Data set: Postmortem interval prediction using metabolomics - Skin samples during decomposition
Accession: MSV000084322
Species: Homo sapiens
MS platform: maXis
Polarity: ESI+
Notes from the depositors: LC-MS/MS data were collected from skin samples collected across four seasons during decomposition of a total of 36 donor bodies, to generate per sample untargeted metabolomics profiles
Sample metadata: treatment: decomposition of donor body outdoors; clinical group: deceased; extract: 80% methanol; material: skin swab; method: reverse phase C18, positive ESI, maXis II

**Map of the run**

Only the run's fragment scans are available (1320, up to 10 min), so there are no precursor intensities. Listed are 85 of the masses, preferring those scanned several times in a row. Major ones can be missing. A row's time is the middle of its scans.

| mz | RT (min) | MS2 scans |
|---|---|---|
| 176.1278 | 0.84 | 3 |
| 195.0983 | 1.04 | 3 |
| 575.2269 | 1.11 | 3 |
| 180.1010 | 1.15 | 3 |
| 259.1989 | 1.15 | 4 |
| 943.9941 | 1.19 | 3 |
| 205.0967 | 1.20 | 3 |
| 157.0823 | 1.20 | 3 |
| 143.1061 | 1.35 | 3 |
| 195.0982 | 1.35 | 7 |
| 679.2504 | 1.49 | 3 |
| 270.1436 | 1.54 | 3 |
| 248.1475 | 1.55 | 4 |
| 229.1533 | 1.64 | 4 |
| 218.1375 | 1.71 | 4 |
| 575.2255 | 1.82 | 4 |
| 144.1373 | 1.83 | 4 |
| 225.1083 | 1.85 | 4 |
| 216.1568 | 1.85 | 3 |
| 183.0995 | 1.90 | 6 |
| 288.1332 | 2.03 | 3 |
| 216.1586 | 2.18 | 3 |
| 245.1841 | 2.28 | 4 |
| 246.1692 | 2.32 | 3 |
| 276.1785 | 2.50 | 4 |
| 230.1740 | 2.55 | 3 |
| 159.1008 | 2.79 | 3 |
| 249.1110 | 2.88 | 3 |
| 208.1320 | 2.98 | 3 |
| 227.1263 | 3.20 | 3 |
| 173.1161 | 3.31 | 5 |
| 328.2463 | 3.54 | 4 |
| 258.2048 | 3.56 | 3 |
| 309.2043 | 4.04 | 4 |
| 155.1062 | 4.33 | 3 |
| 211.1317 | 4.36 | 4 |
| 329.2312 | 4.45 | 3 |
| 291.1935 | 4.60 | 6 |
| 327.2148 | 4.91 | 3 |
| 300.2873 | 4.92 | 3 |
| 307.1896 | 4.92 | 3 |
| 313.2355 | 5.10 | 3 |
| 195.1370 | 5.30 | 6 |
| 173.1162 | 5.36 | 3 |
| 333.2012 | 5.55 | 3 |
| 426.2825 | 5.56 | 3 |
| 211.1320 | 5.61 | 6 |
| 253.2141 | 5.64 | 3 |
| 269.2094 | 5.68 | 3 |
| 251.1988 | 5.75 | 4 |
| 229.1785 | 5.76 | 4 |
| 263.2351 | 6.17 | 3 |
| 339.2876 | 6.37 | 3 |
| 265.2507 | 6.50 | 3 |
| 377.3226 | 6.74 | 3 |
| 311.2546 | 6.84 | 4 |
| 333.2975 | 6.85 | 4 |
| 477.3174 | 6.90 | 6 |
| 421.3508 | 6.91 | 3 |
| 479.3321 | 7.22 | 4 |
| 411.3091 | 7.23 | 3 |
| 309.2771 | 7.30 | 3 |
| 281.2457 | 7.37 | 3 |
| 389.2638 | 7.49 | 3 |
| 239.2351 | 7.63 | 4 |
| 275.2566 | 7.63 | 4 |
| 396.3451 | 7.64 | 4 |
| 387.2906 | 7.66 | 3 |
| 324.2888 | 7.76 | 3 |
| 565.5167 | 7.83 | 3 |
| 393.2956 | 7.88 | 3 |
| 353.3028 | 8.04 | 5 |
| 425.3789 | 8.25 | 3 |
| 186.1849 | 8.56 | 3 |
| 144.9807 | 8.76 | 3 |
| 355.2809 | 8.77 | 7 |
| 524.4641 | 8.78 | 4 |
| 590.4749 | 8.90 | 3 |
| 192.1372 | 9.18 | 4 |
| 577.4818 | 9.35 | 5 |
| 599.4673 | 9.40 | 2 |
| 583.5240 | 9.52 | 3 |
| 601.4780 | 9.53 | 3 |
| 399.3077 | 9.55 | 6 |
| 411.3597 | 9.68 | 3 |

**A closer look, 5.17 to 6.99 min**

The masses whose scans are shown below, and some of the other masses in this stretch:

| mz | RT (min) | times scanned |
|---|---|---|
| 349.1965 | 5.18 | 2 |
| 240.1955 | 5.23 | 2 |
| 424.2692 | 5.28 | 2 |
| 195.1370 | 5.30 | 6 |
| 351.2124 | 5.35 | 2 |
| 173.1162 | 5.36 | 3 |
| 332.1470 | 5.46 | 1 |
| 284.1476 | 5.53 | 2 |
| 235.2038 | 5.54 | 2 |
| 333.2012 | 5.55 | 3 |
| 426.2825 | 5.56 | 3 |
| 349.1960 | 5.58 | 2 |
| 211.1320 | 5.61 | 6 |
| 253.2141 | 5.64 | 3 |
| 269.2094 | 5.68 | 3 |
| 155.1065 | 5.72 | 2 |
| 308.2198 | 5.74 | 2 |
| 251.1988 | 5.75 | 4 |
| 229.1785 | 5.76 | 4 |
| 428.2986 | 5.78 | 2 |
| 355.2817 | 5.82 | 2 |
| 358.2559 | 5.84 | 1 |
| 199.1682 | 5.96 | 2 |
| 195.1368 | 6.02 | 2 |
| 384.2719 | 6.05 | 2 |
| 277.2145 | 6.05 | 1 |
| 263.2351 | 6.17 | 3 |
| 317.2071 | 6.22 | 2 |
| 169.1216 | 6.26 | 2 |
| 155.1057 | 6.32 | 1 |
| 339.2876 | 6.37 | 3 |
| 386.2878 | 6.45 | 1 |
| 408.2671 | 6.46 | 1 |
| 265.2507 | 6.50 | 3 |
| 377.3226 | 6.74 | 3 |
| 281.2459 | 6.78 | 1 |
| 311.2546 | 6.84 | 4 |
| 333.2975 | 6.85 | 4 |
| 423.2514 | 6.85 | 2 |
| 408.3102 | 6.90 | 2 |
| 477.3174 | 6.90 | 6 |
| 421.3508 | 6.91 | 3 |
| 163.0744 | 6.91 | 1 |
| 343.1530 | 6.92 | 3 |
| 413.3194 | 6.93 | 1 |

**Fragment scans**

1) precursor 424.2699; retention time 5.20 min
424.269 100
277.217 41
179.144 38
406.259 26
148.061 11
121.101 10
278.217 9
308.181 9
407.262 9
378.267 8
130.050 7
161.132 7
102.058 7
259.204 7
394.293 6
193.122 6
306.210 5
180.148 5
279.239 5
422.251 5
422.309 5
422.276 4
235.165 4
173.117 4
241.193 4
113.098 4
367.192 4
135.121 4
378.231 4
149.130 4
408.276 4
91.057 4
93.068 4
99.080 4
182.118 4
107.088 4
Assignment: The ion is C23H38NO6+.
Peaks:
- 99.080 C6H11O+
- 113.098 C7H13O+
- 121.101 C9H13+
- 130.050 C5H8NO3+
- 148.061 C5H10NO4+
- 161.132 C12H17+
- 173.117 C9H17O3+
- 179.144 C12H19O+
- 182.118 C10H16NO2+
- 193.122 C12H17O2+
- 241.193 C18H25+
- 259.204 C18H27O+
- 277.217 C18H29O2+
- 378.231 C21H32NO5+
- 378.267 C22H36NO4+
- 406.259 C23H36NO5+
- 424.269 precursor

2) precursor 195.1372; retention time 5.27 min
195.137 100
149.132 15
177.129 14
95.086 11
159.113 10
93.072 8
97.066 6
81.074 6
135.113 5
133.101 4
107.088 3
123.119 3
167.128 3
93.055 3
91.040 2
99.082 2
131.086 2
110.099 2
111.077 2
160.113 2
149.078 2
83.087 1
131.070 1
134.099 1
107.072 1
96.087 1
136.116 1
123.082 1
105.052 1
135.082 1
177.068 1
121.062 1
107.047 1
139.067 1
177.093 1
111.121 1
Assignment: The ion is C12H19O2+.
Peaks:
- 83.087 C6H11+
- 95.086 C7H11+
- 97.066 C6H9O+
- 99.082 C6H11O+
- 123.082 C8H11O+
- 131.086 C10H11+
- 133.101 C10H13+
- 135.082 C9H11O+
- 149.132 C11H17+
- 177.129 C12H17O+
- 195.137 precursor

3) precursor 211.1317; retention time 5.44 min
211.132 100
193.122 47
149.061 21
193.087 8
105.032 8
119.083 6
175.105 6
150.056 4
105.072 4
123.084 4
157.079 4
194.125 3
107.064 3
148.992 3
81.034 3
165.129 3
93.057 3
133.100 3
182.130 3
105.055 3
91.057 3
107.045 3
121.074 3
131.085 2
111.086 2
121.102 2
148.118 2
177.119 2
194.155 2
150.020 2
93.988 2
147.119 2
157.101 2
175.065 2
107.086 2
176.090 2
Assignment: The ion is C12H19O3+.
Peaks:
- 81.034 C5H5O+
- 105.032 C7H5O+
- 105.055 C4H9O3+
- 107.086 C8H11+
- 121.102 C9H13+
- 131.085 C10H11+
- 133.100 C10H13+
- 149.061 C9H9O2+
- 157.101 C12H13+
- 165.129 C11H17O+
- 193.122 C12H17O2+
- 211.132 precursor

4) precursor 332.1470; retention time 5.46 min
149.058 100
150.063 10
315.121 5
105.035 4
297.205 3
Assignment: Diethylene glycol dibenzoate, O=C(OCCOCCOC(=O)c1ccccc1)c1ccccc1; C18H18O5, [M+NH4]+. No standard was run. Likely class: Benzene and substituted derivatives.
Chance of each structure for C18H18O5 [M+NH4]+:
- Diethylene glycol dibenzoate, O=C(OCCOCCOC(=O)c1ccccc1)c1ccccc1 0.97
- none of these 0.03
Peaks:
- 149.058 C9H9O2+
- 315.121 C18H19O5+

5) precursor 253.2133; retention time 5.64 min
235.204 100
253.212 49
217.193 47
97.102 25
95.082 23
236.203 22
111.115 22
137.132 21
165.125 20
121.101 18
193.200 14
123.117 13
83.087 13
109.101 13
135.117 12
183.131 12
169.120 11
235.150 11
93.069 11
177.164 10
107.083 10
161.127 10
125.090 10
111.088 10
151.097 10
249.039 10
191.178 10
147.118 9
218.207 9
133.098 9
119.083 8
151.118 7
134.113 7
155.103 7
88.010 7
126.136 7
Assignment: The ion is C16H29O2+.
Peaks:
- 83.087 C6H11+
- 93.069 C7H9+
- 97.102 C7H13+
- 109.101 C8H13+
- 121.101 C9H13+
- 123.117 C9H15+
- 135.117 C10H15+
- 137.132 C10H17+
- 177.164 C13H21+
- 191.178 C14H23+
- 217.193 C16H25+
- 235.204 C16H27O+

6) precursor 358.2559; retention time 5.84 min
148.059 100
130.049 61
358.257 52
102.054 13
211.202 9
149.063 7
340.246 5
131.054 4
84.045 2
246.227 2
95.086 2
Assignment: [M+H]+ of C19H35NO5; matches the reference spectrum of CCCCCCCCCCCCCC(=O)NC(CCC(=O)O)C(=O)O. Chain isomers are possible.
Peaks:
- 84.045 C4H6NO+
- 95.086 C7H11+
- 102.054 C4H8NO2+
- 130.049 C5H8NO3+
- 148.059 C5H10NO4+
- 340.246 C19H34NO4+
- 358.257 precursor

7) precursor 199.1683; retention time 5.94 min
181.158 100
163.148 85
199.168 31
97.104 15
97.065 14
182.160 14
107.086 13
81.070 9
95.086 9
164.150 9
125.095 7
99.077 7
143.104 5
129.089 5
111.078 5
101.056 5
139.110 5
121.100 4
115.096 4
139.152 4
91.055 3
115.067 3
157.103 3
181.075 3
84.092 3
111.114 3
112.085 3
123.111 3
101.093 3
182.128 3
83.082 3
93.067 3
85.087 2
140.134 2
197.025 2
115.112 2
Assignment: The ion is C12H23O2+. Likely class: Lactones.
Peaks:
- 81.070 C6H9+
- 95.086 C7H11+
- 97.065 C6H9O+
- 107.086 C8H11+
- 121.100 C9H13+
- 125.095 C8H13O+
- 163.148 C12H19+
- 181.158 C12H21O+
- 199.168 precursor

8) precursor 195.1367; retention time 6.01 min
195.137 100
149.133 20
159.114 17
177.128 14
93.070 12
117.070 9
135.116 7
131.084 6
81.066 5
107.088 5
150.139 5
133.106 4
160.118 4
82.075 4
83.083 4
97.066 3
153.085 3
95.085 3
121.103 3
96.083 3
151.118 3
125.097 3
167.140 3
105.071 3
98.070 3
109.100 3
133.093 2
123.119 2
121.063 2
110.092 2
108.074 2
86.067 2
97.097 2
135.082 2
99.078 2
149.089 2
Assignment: The ion is C12H19O2+.
Peaks:
- 93.070 C7H9+
- 95.085 C7H11+
- 97.066 C6H9O+
- 105.071 C8H9+
- 109.100 C8H13+
- 117.070 C9H9+
- 121.103 C9H13+
- 125.097 C8H13O+
- 131.084 C10H11+
- 135.082 C9H11O+
- 135.116 C10H15+
- 149.133 C11H17+
- 177.128 C12H17O+
- 195.137 precursor

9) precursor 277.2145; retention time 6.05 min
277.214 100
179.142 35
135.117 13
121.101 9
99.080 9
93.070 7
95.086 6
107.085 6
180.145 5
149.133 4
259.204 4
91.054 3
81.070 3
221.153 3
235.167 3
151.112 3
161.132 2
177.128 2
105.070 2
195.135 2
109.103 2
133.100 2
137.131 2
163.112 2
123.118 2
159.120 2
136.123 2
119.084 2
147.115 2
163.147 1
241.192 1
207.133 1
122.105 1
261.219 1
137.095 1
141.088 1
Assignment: The ion is C18H29O2+.
Peaks:
- 81.070 C6H9+
- 91.054 C7H7+
- 93.070 C7H9+
- 95.086 C7H11+
- 99.080 C6H11O+
- 105.070 C8H9+
- 107.085 C8H11+
- 109.103 C8H13+
- 119.084 C9H11+
- 121.101 C9H13+
- 123.118 C9H15+
- 133.100 C10H13+
- 135.117 C10H15+
- 137.131 C10H17+
- 149.133 C11H17+
- 151.112 C10H15O+
- 161.132 C12H17+
- 163.112 C11H15O+
- 177.128 C12H17O+
- 179.142 C12H19O+
- 221.153 C14H21O2+
- 259.204 C18H27O+
- 277.214 precursor

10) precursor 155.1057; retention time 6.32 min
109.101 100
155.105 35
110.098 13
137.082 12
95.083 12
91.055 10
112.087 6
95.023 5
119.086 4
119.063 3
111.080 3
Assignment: Ion C9H15O2+, likely [M+H]+ of C9H14O2; structure open.
Peaks:
- 91.055 C7H7+
- 109.101 C8H13+
- 155.105 precursor

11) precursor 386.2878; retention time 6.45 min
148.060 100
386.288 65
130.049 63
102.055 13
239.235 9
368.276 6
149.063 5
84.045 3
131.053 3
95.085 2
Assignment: C21H39NO5, [M+H]+, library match (level 2). SMILES CCCCCCCCCCCCCCCC(=O)NC(CCC(=O)O)C(=O)O The spectrum does not place double bonds or branches.
Peaks:
- 84.045 C4H6NO+
- 95.085 C7H11+
- 102.055 C4H8NO2+
- 130.049 C5H8NO3+
- 148.060 C5H10NO4+
- 239.235 C16H31O+
- 386.288 precursor

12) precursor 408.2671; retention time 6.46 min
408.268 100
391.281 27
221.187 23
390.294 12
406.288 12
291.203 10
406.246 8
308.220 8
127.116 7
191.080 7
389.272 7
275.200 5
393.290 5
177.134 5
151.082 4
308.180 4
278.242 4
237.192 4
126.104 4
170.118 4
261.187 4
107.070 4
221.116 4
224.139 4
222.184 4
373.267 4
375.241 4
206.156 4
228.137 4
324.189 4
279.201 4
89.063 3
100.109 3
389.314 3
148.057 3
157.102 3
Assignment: Elutes with scan 11, and the two masses fit one molecule, C21H39NO5, as [M+H]+ there and [M+Na]+ here. The ion is then C21H39NNaO5+.

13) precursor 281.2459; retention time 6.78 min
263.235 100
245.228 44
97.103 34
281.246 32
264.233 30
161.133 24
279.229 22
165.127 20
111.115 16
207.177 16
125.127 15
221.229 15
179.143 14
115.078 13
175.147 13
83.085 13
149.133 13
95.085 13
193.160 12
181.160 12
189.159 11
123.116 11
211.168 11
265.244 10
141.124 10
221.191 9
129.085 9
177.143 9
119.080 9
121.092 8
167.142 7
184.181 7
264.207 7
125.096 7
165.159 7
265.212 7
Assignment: The ion is C18H33O2+. Likely class: Fatty Acyls.
Peaks:
- 83.085 C6H11+
- 95.085 C7H11+
- 97.103 C7H13+
- 123.116 C9H15+
- 125.096 C8H13O+
- 149.133 C11H17+
- 165.127 C11H17O+
- 167.142 C11H19O+
- 179.143 C12H19O+
- 181.160 C12H21O+
- 193.160 C13H21O+
- 207.177 C14H23O+
- 211.168 C13H23O2+
- 221.191 C15H25O+
- 245.228 C18H29+
- 263.235 C18H31O+
- 281.246 precursor

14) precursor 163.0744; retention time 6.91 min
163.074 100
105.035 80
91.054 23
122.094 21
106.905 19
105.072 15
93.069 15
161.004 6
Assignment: The ion is C10H11O2+. May be an in-source fragment.
Peaks:
- 91.054 C7H7+
- 93.069 C7H9+
- 105.035 C7H5O+
- 163.074 precursor

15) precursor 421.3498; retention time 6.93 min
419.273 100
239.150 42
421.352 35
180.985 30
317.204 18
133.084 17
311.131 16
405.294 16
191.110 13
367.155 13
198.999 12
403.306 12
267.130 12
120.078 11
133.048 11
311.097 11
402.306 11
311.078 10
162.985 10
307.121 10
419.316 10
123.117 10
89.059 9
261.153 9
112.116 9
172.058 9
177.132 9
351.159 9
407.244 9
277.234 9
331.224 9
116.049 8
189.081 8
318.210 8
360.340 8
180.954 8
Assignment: Ion formula probably C23H49O6+. A better scan would help confirm this. Some main peaks are unassigned, so the spectrum may be mixed.

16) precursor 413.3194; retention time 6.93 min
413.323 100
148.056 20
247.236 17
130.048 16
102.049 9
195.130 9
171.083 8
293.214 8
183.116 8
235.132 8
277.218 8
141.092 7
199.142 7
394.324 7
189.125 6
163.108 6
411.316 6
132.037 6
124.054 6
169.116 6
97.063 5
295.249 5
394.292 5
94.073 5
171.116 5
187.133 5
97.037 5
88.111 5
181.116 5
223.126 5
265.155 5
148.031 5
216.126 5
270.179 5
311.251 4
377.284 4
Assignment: Low-mass fragments fit 88.111 C5H14N+.

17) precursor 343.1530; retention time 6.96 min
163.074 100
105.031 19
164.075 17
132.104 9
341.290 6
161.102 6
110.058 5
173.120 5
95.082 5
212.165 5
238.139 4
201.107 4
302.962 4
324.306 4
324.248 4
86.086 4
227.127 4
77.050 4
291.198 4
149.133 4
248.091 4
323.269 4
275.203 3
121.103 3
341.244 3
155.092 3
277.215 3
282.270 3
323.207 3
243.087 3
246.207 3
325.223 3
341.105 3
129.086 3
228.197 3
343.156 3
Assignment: [M+H]+ of C20H22O5; best candidate, uncertain: Di(propylene glycol) dibenzoate, CC(COCC(C)OC(=O)c1ccccc1)OC(=O)c1ccccc1.
Chance of each structure for C20H22O5 [M+H]+:
- Di(propylene glycol) dibenzoate, CC(COCC(C)OC(=O)c1ccccc1)OC(=O)c1ccccc1 0.63
- 2-(2-benzoyloxypropoxy)propyl benzoate, CC(COC(=O)c1ccccc1)OCC(C)OC(=O)c1ccccc1 0.09
- 3-(3-benzoyloxypropoxy)propyl benzoate, O=C(OCCCOCCCOC(=O)c1ccccc1)c1ccccc1 0.05
- none of these 0.23
Peaks:
- 163.074 C10H11O2+
- 343.156 precursor

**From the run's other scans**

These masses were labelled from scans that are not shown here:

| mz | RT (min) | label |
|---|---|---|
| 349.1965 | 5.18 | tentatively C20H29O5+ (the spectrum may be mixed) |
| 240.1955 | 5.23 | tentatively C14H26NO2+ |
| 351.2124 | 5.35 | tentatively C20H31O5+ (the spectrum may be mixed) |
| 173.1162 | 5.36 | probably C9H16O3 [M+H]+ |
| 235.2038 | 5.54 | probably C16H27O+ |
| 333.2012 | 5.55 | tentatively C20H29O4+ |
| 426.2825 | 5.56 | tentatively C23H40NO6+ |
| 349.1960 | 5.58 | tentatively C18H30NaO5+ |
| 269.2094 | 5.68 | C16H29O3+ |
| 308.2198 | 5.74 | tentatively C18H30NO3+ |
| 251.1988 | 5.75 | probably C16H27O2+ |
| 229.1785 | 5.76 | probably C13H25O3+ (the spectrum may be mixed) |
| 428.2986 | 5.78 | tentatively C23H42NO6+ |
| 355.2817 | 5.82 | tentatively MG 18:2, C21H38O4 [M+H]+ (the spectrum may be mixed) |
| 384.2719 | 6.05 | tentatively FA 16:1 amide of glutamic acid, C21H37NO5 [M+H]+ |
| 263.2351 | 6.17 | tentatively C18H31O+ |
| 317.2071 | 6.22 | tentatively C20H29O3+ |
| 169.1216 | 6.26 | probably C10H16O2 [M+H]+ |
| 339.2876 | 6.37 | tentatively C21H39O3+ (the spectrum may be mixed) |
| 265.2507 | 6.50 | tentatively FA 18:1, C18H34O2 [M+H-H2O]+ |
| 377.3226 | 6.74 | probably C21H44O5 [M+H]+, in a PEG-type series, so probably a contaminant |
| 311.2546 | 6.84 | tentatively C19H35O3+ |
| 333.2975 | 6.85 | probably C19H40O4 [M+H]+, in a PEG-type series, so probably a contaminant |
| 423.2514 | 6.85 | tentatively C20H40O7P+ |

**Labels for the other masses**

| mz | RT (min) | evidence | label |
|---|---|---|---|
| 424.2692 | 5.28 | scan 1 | C23H38NO6+ |
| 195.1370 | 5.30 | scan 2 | C12H19O2+ |
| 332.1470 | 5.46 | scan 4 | Diethylene glycol dibenzoate, C18H18O5 [M+NH4]+, usually a lab contaminant |
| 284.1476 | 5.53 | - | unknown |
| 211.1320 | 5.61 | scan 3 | C12H19O3+ |
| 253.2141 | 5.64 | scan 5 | C16H29O2+ |
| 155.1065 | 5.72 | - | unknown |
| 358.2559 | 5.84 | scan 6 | putatively CCCCCCCCCCCCCC(=O)NC(CCC(=O)O)C(=O)O or an isomer, C19H35NO5 [M+H]+ |
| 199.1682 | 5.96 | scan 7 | C12H23O2+ |
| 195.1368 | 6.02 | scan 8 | C12H19O2+ |
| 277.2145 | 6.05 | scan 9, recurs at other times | C18H29O2+ (perhaps background, or a peak's tail) |
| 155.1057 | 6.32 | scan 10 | probably C9H14O2 [M+H]+ |
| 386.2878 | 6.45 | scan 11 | putatively CCCCCCCCCCCCCCCC(=O)NC(CCC(=O)O)C(=O)O or an isomer, C21H39NO5 [M+H]+ |
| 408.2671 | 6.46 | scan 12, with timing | probably [M+Na]+ of the molecule that gives 386.2878 (putatively CCCCCCCCCCCCCCCC(=O)NC(CCC(=O)O)C(=O)O or an isomer) |
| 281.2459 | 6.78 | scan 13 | C18H33O2+ |
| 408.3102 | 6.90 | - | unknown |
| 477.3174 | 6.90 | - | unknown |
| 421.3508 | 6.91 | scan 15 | tentatively C23H49O6+ (the spectrum may be mixed), in a PEG-type series, so probably a contaminant |
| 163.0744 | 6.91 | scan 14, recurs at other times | C10H11O2+ (perhaps background, or a peak's tail) |
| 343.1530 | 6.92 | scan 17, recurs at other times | tentatively Di(propylene glycol) dibenzoate, C20H22O5 [M+H]+, usually a lab contaminant (perhaps background, or a peak's tail) |
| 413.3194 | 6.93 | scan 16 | unknown |

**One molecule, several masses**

- At 6.45 min, 2 masses probably come from one molecule, putatively CCCCCCCCCCCCCCCC(=O)NC(CCC(=O)O)C(=O)O or an isomer (C21H39NO5): 386.2878 [M+H]+ and 408.2671 [M+Na]+.